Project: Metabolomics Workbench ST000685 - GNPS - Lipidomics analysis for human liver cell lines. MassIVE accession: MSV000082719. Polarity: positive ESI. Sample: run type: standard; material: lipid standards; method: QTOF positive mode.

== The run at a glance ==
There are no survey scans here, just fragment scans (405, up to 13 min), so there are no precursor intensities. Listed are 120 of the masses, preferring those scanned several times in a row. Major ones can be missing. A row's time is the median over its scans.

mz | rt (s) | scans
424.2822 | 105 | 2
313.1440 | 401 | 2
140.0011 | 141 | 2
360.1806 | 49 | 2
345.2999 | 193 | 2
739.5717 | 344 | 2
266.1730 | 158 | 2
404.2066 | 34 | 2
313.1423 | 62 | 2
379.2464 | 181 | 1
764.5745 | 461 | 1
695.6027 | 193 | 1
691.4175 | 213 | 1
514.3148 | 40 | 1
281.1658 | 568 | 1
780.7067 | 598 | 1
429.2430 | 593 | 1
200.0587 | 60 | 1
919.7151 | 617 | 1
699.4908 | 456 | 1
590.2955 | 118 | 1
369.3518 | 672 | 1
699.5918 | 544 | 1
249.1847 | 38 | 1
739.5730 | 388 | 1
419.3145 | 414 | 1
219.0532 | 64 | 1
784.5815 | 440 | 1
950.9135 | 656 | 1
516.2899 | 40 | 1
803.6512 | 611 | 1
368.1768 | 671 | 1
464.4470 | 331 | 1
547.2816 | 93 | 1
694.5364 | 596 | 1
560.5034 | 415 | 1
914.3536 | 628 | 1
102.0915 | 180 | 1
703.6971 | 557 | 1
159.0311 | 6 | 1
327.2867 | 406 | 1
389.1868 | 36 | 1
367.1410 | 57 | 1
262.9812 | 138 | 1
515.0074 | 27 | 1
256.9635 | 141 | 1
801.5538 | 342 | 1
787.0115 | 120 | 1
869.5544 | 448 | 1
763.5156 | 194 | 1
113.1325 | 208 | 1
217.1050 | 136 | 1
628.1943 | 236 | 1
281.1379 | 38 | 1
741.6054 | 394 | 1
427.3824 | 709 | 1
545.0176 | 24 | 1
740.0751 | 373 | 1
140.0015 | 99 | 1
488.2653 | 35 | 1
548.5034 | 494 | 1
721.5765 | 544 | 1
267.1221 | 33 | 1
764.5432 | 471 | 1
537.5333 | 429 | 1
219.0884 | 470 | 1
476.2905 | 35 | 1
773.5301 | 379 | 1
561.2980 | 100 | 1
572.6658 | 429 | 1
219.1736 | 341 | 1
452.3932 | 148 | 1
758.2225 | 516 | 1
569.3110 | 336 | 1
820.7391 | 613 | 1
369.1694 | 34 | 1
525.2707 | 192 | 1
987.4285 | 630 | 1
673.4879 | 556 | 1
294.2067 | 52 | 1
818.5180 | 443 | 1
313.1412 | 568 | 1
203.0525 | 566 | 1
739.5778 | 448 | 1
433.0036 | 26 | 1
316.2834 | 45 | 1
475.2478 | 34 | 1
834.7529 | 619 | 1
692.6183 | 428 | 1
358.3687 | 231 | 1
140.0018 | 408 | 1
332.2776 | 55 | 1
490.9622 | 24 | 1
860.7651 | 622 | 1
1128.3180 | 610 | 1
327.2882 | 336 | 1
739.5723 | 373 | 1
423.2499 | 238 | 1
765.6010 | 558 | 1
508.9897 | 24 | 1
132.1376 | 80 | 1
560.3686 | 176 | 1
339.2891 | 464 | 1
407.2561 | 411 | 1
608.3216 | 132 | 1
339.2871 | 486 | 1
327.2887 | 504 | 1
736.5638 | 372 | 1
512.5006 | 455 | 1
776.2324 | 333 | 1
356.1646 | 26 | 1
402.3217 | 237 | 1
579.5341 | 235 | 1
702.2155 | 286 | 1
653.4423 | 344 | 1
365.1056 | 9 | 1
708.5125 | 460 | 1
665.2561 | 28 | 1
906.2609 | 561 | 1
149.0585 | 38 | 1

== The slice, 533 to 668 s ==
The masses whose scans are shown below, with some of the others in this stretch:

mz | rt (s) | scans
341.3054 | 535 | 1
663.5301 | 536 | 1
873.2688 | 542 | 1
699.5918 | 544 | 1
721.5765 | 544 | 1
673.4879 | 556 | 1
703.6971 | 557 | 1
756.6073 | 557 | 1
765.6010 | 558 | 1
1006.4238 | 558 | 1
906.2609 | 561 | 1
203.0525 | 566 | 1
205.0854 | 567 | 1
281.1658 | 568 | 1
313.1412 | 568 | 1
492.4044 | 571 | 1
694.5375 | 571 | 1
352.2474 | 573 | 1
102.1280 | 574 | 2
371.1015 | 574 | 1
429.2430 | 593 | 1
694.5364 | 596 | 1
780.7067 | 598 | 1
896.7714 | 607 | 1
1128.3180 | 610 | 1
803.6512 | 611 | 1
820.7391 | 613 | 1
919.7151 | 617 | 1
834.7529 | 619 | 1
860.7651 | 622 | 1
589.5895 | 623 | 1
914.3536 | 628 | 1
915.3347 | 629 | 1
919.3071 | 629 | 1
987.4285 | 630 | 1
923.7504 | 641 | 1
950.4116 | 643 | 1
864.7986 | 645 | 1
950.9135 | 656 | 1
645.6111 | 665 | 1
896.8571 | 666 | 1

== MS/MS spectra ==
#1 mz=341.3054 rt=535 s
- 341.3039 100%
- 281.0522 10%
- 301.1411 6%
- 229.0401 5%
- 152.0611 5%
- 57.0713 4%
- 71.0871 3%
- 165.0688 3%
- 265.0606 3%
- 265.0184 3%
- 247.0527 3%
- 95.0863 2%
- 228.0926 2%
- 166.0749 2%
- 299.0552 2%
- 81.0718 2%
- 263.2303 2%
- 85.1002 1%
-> The ion is C21H41O3+.

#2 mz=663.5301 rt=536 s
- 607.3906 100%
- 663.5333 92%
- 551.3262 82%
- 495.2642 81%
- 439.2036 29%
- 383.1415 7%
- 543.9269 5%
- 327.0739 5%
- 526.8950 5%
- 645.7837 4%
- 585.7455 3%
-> Ion formula probably C39H76KO5+. This ion alone may not settle the call.

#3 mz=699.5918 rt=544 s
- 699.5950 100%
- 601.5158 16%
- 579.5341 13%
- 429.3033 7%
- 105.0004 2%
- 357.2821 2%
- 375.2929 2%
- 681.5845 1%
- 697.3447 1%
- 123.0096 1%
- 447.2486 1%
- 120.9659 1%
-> Reads as inorganic or metal-containing ion. (p = 0.80)

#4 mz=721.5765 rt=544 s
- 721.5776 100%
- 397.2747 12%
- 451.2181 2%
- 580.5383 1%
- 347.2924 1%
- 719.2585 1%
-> Formula candidates: C47H77O5+, score 0.14.

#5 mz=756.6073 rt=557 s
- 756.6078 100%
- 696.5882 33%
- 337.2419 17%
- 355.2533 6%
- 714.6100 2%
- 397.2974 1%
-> Ion formula probably C47H82NO6+. This scan alone may not settle the call. (p = 0.55).
Peak assignments: 696.5882 = C45H78NO4+ loss of C2H4O2 | 756.6078 = precursor

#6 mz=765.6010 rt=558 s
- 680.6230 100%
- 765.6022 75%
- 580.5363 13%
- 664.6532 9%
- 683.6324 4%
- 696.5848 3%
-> Ion formula probably C47H82NaO6+. This ion alone may not settle the call.

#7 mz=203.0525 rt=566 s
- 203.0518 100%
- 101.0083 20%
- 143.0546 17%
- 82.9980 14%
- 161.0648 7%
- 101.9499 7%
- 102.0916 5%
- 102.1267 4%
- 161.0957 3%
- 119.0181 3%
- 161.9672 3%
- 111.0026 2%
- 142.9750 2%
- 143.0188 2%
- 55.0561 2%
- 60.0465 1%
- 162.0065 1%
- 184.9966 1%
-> Unassigned.

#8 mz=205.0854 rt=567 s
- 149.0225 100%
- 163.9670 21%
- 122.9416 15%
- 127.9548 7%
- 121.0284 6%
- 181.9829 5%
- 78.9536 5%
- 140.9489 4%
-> [M+H-H2O]+ of C12H14O4; probably Monobutyl phthalate, CCCCOC(=O)c1ccccc1C(=O)O or a near isomer. (p = 0.82). Likely class: Benzene and substituted derivatives.
Chance of each structure for C12H14O4 [M+H-H2O]+: Monobutyl phthalate, CCCCOC(=O)c1ccccc1C(=O)O, p=0.39 | not listed, p=0.61
Peak assignments: 121.0284 = C7H5O2+ loss of C5H8O | 149.0225 = C8H5O3+ loss of C4H8

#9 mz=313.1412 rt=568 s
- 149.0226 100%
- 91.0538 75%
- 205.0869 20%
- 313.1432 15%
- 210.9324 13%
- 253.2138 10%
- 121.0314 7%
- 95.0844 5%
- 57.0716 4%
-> [M+H]+ of C19H20O4; a weak lead is Benzyl butyl phthalate, CCCCOC(=O)c1ccccc1C(=O)OCc1ccccc1 or something close to it. This scan alone may not settle the call. (p = 0.66).
Peak assignments: 91.0538 = C7H7+ | 95.0844 = C7H11+ | 149.0226 = C8H5O3+ | 313.1432 = precursor

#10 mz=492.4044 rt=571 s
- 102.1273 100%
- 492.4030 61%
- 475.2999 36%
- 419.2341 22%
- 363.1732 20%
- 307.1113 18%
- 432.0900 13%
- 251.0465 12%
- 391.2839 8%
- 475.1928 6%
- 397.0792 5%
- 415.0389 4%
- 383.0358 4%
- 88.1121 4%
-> Ion formula probably C30H54NO4+. This spectrum alone may not be enough to confirm it.

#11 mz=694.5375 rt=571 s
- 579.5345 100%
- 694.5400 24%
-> Ion formula probably C37H77NO8P+.

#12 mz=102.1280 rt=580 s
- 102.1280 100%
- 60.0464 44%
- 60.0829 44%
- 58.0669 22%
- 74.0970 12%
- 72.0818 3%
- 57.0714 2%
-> Ion formula probably C6H16N+.

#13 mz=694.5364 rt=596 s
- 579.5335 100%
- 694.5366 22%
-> Ion formula probably C37H77NO8P+.

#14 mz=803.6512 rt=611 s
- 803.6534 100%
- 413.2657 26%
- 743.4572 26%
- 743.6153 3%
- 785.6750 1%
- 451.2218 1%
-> The ion is C48H92KO6+. This ion alone may not settle the call.

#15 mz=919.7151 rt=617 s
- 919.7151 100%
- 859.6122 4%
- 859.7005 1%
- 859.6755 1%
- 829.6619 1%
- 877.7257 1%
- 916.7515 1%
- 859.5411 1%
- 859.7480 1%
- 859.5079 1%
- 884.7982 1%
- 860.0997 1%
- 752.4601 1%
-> Ion formula probably C57H100KO6+. This ion alone may not settle the call.

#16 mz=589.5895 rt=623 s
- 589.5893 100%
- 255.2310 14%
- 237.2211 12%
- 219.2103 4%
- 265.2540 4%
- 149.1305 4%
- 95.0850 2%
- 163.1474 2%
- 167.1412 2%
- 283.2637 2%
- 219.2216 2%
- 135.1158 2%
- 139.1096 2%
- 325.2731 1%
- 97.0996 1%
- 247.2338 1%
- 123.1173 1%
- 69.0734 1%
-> Formula candidates: C40H77O2+, score 0.55; C38H78NaO2+, score 0.09. Assuming C40H77O2+: assigned product ions: 283.2637 C18H35O2+, 255.2310 C16H31O2+, 237.2211 C16H29O+, 219.2103 C16H27+, 167.1412 C11H19O+, 163.1474 C12H19+, 135.1158 C10H15+, 123.1173 C9H15+, 97.0996 C7H13+, 95.0850 C7H11+.

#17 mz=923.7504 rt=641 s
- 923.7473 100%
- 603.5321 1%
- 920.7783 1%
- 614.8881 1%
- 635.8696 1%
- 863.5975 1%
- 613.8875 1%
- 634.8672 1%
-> Ion formula probably C57H104KO6+. This ion alone may not settle the call.

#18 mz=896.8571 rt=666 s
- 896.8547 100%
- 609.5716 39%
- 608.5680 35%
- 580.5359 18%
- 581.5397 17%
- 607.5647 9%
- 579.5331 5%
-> Ion formula probably C56H112NO6+. What was isolated is the M+2 isotope of that ion. (p = 0.81)

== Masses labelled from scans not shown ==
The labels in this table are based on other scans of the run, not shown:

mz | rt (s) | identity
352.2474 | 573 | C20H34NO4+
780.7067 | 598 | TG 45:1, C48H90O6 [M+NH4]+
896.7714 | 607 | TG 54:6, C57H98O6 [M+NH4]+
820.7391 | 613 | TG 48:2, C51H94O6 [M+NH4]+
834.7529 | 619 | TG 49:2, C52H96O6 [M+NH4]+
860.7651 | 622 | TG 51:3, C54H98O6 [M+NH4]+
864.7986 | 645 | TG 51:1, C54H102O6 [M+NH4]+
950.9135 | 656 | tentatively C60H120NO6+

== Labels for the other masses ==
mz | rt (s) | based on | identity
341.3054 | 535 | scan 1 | probably C21H41O3+
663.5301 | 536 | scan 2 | tentatively C39H76KO5+
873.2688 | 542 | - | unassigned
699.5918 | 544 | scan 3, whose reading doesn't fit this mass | unassigned
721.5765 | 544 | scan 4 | unassigned
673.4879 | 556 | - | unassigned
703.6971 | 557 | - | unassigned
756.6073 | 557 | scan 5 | tentatively C47H82NO6+
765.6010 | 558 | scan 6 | tentatively C47H82NaO6+
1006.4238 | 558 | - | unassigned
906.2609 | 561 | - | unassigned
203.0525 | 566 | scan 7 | unassigned
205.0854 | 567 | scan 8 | likely Monobutyl phthalate or an isomer, C12H14O4 [M+H-H2O]+, usually a lab contaminant
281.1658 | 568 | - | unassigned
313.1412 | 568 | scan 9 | tentatively Benzyl butyl phthalate or an isomer, C19H20O4 [M+H]+, usually a lab contaminant
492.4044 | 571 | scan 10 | tentatively C30H54NO4+
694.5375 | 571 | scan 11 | tentatively C37H77NO8P+
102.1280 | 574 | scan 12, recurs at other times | tentatively C6H16N+ (perhaps background, or a peak's tail)
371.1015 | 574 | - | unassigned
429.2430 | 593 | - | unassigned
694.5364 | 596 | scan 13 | tentatively C37H77NO8P+
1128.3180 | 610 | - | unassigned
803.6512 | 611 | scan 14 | probably C48H92KO6+
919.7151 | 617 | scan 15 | tentatively C57H100KO6+
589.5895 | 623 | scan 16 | unassigned
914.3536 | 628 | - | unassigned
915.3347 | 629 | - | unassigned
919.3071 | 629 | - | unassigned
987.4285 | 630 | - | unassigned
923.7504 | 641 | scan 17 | tentatively C57H104KO6+
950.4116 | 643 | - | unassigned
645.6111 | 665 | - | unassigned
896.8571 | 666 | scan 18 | perhaps an isotope peak of C56H112NO6+